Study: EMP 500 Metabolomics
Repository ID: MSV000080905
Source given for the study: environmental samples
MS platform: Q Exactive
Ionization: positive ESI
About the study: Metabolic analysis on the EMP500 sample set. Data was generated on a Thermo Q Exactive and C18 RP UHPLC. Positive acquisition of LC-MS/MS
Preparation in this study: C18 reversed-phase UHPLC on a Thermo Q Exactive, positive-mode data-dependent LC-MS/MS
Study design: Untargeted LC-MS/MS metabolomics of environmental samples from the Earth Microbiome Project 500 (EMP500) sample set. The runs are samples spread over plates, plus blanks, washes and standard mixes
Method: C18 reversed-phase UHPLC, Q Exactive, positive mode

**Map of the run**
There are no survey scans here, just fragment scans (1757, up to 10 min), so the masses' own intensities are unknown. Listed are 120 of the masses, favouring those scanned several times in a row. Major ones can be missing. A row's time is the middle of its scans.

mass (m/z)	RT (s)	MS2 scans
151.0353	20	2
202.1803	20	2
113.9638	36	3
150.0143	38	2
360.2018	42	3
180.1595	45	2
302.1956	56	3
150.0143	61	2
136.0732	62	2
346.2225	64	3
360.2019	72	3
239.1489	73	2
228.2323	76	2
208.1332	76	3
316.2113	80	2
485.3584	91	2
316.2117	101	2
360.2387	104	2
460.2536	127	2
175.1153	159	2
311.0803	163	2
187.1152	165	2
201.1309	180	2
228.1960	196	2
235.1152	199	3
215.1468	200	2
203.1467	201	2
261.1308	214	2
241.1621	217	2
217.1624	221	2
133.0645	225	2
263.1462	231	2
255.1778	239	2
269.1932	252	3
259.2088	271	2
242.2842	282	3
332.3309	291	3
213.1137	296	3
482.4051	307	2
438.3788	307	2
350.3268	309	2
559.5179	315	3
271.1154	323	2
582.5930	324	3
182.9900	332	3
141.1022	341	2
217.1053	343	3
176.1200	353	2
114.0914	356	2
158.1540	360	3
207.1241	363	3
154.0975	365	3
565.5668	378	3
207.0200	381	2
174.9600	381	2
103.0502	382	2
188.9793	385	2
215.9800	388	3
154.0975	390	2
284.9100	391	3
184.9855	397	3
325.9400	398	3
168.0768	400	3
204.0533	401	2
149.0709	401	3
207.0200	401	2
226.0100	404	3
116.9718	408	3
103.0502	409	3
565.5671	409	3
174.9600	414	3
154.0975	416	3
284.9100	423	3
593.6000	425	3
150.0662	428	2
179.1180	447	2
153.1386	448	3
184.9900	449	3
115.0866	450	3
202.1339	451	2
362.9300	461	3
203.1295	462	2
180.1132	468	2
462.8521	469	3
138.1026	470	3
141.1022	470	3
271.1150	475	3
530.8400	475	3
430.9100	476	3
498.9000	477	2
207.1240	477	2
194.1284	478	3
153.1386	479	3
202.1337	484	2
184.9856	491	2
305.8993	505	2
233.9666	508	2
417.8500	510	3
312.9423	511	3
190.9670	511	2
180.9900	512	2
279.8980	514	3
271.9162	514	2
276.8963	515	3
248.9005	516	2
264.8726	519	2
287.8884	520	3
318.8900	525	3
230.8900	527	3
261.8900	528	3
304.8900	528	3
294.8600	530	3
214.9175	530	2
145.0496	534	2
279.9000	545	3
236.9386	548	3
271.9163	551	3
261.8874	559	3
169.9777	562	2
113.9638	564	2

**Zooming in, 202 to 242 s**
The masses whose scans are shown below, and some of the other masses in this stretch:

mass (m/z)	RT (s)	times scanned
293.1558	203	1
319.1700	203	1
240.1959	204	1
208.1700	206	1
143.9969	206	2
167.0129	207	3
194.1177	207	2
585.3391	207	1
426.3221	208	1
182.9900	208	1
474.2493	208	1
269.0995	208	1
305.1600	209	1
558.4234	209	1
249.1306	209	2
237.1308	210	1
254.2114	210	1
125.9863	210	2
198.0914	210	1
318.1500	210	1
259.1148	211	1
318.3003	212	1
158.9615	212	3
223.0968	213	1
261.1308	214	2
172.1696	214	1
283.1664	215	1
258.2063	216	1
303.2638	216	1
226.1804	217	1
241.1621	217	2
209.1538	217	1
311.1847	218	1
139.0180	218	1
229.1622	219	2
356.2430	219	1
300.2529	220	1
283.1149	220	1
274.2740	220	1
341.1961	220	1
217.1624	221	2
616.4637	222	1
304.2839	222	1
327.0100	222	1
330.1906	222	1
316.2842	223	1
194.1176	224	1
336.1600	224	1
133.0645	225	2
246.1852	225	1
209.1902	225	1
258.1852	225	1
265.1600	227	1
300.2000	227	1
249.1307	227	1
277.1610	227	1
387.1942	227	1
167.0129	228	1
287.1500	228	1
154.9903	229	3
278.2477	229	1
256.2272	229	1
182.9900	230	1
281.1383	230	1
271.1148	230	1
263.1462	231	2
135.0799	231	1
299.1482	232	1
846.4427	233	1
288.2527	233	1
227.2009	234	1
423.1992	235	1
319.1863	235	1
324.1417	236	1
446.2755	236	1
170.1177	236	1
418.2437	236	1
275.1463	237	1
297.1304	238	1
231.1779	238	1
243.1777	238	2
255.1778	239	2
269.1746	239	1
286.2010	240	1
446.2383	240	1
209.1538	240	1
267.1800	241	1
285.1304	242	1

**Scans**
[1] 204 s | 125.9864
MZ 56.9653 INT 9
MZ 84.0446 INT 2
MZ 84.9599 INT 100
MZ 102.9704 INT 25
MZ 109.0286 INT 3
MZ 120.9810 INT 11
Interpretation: Likely calcium adduct ion: CaC3H4NO2+.

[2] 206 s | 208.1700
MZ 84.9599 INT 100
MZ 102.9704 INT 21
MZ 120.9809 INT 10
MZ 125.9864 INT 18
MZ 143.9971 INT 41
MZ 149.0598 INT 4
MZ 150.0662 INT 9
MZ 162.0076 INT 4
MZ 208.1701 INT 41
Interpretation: Ion formula probably C13H22NO+. Another ion of the same compound would help confirm this. Much of the strong signal is not assigned to this ion.

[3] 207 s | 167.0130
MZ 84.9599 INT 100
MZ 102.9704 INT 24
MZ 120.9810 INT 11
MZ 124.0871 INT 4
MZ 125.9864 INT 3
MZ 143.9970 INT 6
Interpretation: Likely inorganic or metal-containing ion.

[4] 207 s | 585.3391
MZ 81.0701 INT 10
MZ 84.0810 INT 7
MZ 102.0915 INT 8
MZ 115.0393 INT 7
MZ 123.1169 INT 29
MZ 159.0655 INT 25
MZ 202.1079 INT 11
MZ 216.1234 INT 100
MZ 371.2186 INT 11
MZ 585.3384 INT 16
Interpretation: Ion formula probably C29H49N2O10+.
Fragment ions:
81.0701 = C6H9+
84.0810 = C5H10N+
102.0915 = C5H12NO+
115.0393 = C5H7O3+
123.1169 = C9H15+
159.0655 = C7H11O4+
202.1079 = C9H16NO4+
216.1234 = C10H18NO4+
371.2186 = C18H31N2O6+
585.3384 = C29H49N2O10+ precursor

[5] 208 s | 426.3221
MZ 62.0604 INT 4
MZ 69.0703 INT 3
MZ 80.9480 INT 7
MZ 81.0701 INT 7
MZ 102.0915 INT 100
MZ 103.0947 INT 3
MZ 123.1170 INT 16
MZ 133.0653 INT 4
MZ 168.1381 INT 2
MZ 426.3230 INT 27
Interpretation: Likely formula C24H43NO5 ([M+H]+, ion C24H44NO5+).
Fragment ions:
81.0701 = C6H9+
102.0915 = C5H12NO+
123.1170 = C9H15+
426.3230 = C24H44NO5+ precursor

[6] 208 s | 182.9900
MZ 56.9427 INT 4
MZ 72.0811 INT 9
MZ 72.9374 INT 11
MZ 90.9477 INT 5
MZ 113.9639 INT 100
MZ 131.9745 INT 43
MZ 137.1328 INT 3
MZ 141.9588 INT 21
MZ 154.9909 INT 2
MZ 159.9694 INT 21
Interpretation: Likely inorganic or metal-containing ion.

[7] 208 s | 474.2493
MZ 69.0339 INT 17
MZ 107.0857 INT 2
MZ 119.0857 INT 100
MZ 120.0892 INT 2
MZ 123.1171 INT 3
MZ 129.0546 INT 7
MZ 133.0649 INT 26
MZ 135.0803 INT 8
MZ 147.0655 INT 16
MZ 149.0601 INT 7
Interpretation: By mass alone: 119.0857 C9H11+, 69.0339 C4H5O+. Ranked ion formulas (unconfirmed): C26H36NO7+, score 0.46. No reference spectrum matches.

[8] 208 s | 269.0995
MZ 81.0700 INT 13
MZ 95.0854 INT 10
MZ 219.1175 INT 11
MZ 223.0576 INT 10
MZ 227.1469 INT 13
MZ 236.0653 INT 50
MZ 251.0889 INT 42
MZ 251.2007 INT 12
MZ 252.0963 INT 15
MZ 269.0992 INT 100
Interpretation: Ion formula probably C17H17OS+. The call may need more than this one scan.
Chance of each structure for C17H16OS [M+H]+:
2,4-Diethyl-thioxanthen-9-one, CCc1cc(CC)c2sc3ccccc3c(=O)c2c1 (0.26)
none of these (0.74)
Fragment ions:
81.0700 = C6H9+
95.0854 = C7H11+
219.1175 = C17H15+
223.0576 = C15H11S+
236.0653 = C16H12S+•
251.0889 = C17H15S+
252.0963 = C17H16S+•
269.0992 = C17H17OS+ precursor

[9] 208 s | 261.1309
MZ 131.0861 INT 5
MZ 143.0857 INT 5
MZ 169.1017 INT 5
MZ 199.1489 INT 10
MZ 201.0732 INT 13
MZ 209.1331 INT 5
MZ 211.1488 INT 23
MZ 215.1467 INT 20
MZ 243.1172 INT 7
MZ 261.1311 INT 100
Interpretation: Ion formula probably C16H21OS+. A better scan would help confirm this.
Fragment ions:
131.0861 = C10H11+
143.0857 = C11H11+
169.1017 = C13H13+
199.1489 = C15H19+
201.0732 = C13H13S+
209.1331 = C16H17+
211.1488 = C16H19+
261.1311 = C16H21OS+ precursor

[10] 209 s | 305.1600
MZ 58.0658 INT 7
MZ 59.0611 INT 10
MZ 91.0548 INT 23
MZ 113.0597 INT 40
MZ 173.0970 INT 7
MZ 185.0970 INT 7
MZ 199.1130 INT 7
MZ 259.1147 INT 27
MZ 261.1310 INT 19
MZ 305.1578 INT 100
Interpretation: Likely formula C14H24O7 ([M+H]+, ion C14H25O7+). A better scan would help confirm this.
Fragment ions:
91.0548 = C7H7+
113.0597 = C6H9O2+
173.0970 = C12H13O+
185.0970 = C13H13O+
305.1578 = C14H25O7+ precursor

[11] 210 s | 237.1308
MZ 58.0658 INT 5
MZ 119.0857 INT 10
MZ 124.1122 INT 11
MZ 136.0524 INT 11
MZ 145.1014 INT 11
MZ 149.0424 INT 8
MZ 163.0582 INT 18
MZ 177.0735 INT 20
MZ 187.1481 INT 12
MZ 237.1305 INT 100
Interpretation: Ion formula probably C14H21OS+.
Fragment ions:
119.0857 = C9H11+
145.1014 = C11H13+
149.0424 = C9H9S+
163.0582 = C10H11S+
177.0735 = C11H13S+
187.1481 = C14H19+
237.1305 = C14H21OS+ precursor

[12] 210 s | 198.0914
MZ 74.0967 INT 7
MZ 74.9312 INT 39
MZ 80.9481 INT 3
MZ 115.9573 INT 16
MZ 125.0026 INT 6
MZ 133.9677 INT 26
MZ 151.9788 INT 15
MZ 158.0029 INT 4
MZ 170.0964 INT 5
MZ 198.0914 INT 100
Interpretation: Likely calcium adduct ion: CaC7H16N3O+.

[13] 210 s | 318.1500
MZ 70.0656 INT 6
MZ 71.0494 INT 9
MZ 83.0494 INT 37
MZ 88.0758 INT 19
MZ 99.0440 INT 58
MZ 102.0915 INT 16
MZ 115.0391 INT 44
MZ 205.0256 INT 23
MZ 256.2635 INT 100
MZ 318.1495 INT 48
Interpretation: By mass alone: 115.0391 C5H7O3+, 88.0758 C4H10NO+, 70.0656 C4H8N+. No formula scored well. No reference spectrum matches.

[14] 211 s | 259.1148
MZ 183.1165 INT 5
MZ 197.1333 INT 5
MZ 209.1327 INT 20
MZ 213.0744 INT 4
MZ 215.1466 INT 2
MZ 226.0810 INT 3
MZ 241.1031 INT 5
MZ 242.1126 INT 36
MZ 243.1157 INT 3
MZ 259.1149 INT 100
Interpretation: Ion formula probably C16H19OS+.
Chance of each structure for C16H18OS [M+H]+:
O=S1Cc2cc3c(c(C4=CCCC4)c2C1)CCC3 (0.12)
1,9,9-trimethyl-1,2-dihydrothioxanthene 10-oxide, CC1CC=CC2=C1C(C)(C)c1ccccc1S2=O (0.06)
2-methylsulfinyl-4-phenyl-1-propan-2-ylbenzene, CC(C)c1ccc(-c2ccccc2)cc1S(C)=O (0.03)
none of these (0.79)
Fragment ions:
183.1165 = C14H15+
197.1333 = C15H17+
209.1327 = C16H17+
213.0744 = C14H13S+
242.1126 = C16H18S+•
259.1149 = C16H19OS+ precursor

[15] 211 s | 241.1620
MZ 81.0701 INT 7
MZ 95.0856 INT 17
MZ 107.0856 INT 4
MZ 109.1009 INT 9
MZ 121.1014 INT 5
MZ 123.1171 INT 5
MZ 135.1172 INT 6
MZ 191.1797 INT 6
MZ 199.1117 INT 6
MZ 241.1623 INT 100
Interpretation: Likely formula C14H24OS ([M+H]+, ion C14H25OS+).
Fragment ions:
81.0701 = C6H9+
95.0856 = C7H11+
107.0856 = C8H11+
109.1009 = C8H13+
121.1014 = C9H13+
123.1171 = C9H15+
135.1172 = C10H15+
191.1797 = C14H23+
241.1623 = C14H25OS+ precursor

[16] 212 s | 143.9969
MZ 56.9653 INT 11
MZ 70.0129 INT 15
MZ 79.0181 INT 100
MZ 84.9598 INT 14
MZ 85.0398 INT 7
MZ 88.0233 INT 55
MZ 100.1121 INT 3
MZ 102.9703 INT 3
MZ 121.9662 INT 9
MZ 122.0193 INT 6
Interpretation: By mass alone: 79.0181 C5H3O+. No formula scored well. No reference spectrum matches.

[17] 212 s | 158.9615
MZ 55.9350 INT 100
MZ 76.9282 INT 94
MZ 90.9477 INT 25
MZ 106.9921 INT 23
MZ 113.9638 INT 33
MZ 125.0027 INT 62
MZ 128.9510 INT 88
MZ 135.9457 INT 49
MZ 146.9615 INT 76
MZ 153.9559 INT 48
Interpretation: Likely salt cluster ion.

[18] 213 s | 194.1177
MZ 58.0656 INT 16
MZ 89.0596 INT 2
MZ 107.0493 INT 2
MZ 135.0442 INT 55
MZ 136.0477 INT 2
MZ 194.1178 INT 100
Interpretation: Likely formula C11H16NO2 ([M]+, ion C11H16NO2+).
Chance of each structure for C11H16NO2 [M]+:
(4-carboxyphenyl)methyl-trimethylazanium, C[N+](C)(C)Cc1ccc(C(=O)O)cc1 (0.57)
(3-carboxyphenyl)methyl-trimethylazanium, C[N+](C)(C)Cc1cccc(C(=O)O)c1 (0.06)
none of these (0.37)
Fragment ions:
58.0656 = C3H8N+
107.0493 = C7H7O+
135.0442 = C8H7O2+
194.1178 = C11H16NO2+ precursor

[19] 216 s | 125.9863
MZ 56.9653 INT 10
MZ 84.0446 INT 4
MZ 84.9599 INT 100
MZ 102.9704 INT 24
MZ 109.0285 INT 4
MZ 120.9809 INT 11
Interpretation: Likely calcium adduct ion: CaC3H4NO2+.

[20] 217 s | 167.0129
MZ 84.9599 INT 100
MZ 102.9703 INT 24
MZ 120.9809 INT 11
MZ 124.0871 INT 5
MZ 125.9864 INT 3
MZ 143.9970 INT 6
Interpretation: Likely inorganic or metal-containing ion.

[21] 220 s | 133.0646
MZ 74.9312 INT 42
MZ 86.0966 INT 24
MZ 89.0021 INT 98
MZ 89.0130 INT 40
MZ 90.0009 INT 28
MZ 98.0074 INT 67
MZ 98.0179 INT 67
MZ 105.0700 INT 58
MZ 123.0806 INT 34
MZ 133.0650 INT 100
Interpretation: Mass differences fit CO to 105.0700. By mass alone: 105.0700 C8H9+, 86.0966 C5H12N+. Possible markers: 86.0966 (leucine or isoleucine immonium). No formula scored well. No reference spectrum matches.

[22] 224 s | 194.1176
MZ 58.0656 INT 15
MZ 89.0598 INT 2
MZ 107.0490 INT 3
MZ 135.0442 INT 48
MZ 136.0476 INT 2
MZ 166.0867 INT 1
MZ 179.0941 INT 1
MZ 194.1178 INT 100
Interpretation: Likely formula C11H16NO2 ([M]+, ion C11H16NO2+).
Chance of each structure for C11H16NO2 [M]+:
(4-carboxyphenyl)methyl-trimethylazanium, C[N+](C)(C)Cc1ccc(C(=O)O)cc1 (0.57)
(3-carboxyphenyl)methyl-trimethylazanium, C[N+](C)(C)Cc1cccc(C(=O)O)c1 (0.06)
none of these (0.37)
Fragment ions:
58.0656 = C3H8N+
107.0490 = C7H7O+
135.0442 = C8H7O2+
194.1178 = C11H16NO2+ precursor

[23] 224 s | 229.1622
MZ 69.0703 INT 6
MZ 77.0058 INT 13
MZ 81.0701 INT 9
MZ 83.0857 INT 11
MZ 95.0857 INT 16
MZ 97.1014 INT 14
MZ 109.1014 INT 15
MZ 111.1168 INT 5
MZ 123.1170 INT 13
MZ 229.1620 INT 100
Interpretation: Likely formula C13H24OS ([M+H]+, ion C13H25OS+).
Fragment ions:
69.0703 = C5H9+
77.0058 = C2H5OS+
81.0701 = C6H9+
83.0857 = C6H11+
95.0857 = C7H11+
97.1014 = C7H13+
109.1014 = C8H13+
111.1168 = C8H15+
123.1170 = C9H15+
229.1620 = C13H25OS+ precursor

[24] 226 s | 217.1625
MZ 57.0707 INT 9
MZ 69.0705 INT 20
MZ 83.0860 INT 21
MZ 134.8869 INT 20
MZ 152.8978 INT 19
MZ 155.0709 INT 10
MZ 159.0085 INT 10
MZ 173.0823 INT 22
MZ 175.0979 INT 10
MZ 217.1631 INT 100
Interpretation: Composition C12H25OS+; not identified further. A better scan would help confirm this.

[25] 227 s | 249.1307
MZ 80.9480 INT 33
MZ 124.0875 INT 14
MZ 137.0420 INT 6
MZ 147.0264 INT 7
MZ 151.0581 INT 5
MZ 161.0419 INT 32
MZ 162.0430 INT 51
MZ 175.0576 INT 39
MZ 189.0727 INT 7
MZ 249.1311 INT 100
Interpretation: Composition C15H21OS+; not identified further. A better scan would help confirm this.
Fragment ions:
137.0420 = C8H9S+
147.0264 = C9H7S+
151.0581 = C9H11S+
161.0419 = C10H9S+
175.0576 = C11H11S+
189.0727 = C12H13S+
249.1311 = C15H21OS+ precursor

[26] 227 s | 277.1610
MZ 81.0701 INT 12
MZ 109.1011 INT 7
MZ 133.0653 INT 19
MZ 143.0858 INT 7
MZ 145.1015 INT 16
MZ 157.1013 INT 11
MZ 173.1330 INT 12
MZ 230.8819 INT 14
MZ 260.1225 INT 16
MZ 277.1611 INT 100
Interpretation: By mass alone: 173.1330 C13H17+, 157.1013 C12H13+, 145.1015 C11H13+, 143.0858 C11H11+, 109.1011 C8H13+, 81.0701 C6H9+. Ranked ion formulas (unconfirmed): C17H25OS+, score 0.10. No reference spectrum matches.

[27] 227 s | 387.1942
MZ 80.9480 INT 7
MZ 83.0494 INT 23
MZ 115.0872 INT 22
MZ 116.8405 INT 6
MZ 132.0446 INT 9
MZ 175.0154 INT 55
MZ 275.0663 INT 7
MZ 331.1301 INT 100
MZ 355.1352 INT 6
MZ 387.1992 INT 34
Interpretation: Ion formula probably C21H27N2O5+. A better scan would help confirm this.
Fragment ions:
83.0494 = C5H7O+
115.0872 = C5H11N2O+
132.0446 = C8H6NO+
275.0663 = C13H11N2O5+
331.1301 = C17H19N2O5+

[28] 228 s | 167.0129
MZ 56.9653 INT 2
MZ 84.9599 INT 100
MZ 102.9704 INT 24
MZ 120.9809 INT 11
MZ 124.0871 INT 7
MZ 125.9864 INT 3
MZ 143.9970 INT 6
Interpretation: Likely calcium adduct ion: CaC5H7N2O2+.

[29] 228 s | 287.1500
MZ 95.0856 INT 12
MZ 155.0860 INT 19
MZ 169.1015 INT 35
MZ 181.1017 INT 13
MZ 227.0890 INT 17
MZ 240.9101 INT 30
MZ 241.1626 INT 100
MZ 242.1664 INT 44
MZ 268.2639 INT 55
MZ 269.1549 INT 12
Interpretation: By mass alone: 95.0856 C7H11+. No formula scored well. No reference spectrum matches.

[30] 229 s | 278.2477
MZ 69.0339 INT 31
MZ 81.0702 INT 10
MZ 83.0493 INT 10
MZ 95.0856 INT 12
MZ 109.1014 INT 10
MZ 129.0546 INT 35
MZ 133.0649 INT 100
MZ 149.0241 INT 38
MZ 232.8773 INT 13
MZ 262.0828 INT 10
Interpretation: Ion formula probably C18H32NO+.
Fragment ions:
69.0339 = C4H5O+
81.0702 = C6H9+
83.0493 = C5H7O+
95.0856 = C7H11+
109.1014 = C8H13+
133.0649 = C9H9O+

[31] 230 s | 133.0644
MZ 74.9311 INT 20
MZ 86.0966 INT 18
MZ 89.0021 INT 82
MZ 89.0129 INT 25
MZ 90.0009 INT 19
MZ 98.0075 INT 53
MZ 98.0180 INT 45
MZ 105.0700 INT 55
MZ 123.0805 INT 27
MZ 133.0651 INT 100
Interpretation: Mass differences fit CO to 105.0700. By mass alone: 105.0700 C8H9+, 86.0966 C5H12N+. Possible markers: 86.0966 (leucine or isoleucine immonium). No formula scored well. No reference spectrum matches.

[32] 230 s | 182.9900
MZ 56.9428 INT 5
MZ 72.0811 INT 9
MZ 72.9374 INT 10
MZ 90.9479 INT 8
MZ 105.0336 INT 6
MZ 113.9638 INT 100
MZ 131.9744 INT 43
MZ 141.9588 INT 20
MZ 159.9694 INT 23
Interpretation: Likely inorganic or metal-containing ion.

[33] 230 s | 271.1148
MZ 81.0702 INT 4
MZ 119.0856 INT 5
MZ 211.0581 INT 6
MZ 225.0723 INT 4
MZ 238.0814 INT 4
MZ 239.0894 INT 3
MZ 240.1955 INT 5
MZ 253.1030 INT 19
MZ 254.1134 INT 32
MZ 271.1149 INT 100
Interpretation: Ion formula probably C17H19OS+.
Fragment ions:
81.0702 = C6H9+
119.0856 = C9H11+
211.0581 = C14H11S+
225.0723 = C15H13S+
238.0814 = C16H14S+•
239.0894 = C16H15S+
254.1134 = C17H18S+•
271.1149 = C17H19OS+ precursor

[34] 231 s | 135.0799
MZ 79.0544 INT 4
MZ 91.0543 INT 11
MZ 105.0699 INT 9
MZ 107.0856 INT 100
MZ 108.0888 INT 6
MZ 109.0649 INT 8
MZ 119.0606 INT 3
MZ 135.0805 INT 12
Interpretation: Likely formula C9H10O ([M+H]+, ion C9H11O+). Likely class: Benzene and substituted derivatives.
Chance of each structure for C9H10O [M+H]+:
3,4-Dimethylbenzaldehyde, Cc1ccc(C=O)cc1C (0.15)
2,4-Dimethylbenzaldehyde, Cc1ccc(C=O)c(C)c1 (0.07)
3,5-Dimethylbenzaldehyde, Cc1cc(C)cc(C=O)c1 (0.04)
none of these (0.74)
Fragment ions:
91.0543 = C7H7+
105.0699 = C8H9+
107.0856 = C8H11+
109.0649 = C7H9O+
135.0805 = C9H11O+ precursor

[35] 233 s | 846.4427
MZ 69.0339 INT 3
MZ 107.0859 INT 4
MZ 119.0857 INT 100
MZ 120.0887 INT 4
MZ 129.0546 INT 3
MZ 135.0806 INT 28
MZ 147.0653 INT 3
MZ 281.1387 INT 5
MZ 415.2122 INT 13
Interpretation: Ion formula probably C48H64NO12+. Another ion of the same compound would help confirm this.
Fragment ions:
119.0857 = C9H11+
135.0806 = C9H11O+
281.1387 = C15H21O5+
415.2122 = C24H31O6+

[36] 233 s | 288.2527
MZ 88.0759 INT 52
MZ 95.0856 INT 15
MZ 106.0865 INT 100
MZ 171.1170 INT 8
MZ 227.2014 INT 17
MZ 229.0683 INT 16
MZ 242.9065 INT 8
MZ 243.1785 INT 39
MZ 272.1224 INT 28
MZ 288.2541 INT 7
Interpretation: Tentatively Lauryl diethanolamide, CCCCCCCCCCCC(=O)N(CCO)CCO or a related isomer (C16H33NO3, [M+H]+). Likely class: Fatty Acyls.
Fragment ions:
88.0759 = C4H10NO+
95.0856 = C7H11+
106.0865 = C4H12NO2+
227.2014 = C14H27O2+
288.2541 = C16H34NO3+ precursor

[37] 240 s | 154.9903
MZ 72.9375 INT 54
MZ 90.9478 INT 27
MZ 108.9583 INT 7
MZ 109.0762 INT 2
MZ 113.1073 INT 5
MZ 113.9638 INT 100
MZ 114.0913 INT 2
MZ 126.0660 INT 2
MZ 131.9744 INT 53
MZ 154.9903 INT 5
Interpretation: Likely inorganic or metal-containing ion.

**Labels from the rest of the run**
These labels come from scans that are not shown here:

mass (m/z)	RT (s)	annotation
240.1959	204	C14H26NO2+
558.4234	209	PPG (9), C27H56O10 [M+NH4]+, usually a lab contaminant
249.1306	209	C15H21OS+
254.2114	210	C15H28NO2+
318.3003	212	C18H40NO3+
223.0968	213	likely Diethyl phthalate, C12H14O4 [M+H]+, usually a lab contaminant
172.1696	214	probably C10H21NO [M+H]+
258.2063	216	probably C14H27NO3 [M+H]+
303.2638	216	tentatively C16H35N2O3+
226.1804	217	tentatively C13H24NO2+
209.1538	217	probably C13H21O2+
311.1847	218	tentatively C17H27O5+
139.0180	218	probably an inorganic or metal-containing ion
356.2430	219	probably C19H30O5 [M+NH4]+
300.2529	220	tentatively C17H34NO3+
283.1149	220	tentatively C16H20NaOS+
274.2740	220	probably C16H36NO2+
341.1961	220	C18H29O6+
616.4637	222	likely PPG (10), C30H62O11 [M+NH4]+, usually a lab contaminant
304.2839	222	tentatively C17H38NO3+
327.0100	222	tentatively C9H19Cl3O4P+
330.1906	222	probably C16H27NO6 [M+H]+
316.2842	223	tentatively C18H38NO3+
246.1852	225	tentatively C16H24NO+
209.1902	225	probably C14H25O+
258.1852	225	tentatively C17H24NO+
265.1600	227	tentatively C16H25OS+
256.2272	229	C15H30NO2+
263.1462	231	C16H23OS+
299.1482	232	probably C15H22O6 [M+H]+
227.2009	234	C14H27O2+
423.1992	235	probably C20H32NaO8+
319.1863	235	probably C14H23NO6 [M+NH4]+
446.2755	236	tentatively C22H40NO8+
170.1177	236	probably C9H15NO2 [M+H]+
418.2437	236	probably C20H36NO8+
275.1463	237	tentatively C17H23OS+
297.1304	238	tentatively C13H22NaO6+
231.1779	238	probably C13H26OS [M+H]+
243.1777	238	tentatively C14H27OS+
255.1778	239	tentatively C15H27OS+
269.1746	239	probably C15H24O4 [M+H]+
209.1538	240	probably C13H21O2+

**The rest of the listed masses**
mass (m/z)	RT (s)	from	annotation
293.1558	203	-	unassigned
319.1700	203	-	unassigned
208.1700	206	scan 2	tentatively C13H22NO+ (the spectrum may be mixed)
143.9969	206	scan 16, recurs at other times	unassigned (perhaps background, or a peak's tail)
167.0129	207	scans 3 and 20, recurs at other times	probably an inorganic or metal-containing ion (perhaps background, or a peak's tail)
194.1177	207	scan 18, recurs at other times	probably C11H16NO2 [M]+ (perhaps background, or a peak's tail)
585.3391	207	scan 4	tentatively C29H49N2O10+
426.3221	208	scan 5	probably C24H43NO5 [M+H]+
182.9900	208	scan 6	probably an inorganic or metal-containing ion
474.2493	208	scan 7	unassigned
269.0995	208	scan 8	tentatively C17H17OS+
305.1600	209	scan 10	probably C14H24O7 [M+H]+
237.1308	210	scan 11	tentatively C14H21OS+
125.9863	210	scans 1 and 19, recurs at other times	probably a calcium adduct ion (perhaps background, or a peak's tail)
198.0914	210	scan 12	probably a calcium adduct ion
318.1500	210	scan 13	unassigned
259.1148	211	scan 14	tentatively C16H19OS+
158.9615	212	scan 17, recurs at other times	probably a salt cluster ion (perhaps background, or a peak's tail)
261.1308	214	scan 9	tentatively C16H21OS+
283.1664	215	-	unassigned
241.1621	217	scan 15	probably C14H24OS [M+H]+
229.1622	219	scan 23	probably C13H24OS [M+H]+
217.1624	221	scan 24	probably C12H25OS+
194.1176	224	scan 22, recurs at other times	probably C11H16NO2 [M]+ (perhaps background, or a peak's tail)
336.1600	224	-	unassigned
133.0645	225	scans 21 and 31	unassigned
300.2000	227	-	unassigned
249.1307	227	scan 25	probably C15H21OS+
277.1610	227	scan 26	unassigned
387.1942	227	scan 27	tentatively C21H27N2O5+
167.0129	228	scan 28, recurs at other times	probably a calcium adduct ion (perhaps background, or a peak's tail)
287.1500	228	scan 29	unassigned
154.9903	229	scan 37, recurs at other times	probably an inorganic or metal-containing ion (perhaps background, or a peak's tail)
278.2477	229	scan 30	tentatively C18H32NO+
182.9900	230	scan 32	probably an inorganic or metal-containing ion
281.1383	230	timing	probably [M+H-H2O]+ of the molecule that gives 299.1482 (C15H22O6)
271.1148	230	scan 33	tentatively C17H19OS+
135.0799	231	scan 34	probably C9H10O [M+H]+
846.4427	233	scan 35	tentatively C48H64NO12+
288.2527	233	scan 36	tentatively Lauryl diethanolamide or an isomer, C16H33NO3 [M+H]+, usually a lab contaminant
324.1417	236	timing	probably [M+Na]+ of the molecule that gives 319.1863 (C14H23NO6)
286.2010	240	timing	probably [M+NH4]+ of the molecule that gives 269.1746 (C15H24O4)
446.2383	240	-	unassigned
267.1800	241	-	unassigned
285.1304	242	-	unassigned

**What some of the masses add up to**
- At 232 s, 2 masses probably come from one molecule, C15H22O6: 299.1482 [M+H]+ and 281.1383 [M+H-H2O]+.
- At 235 s, 2 masses probably come from one molecule, C14H23NO6: 319.1863 [M+NH4]+ and 324.1417 [M+Na]+.
- At 239 s, 2 masses probably come from one molecule, C15H24O4: 269.1746 [M+H]+ and 286.2010 [M+NH4]+.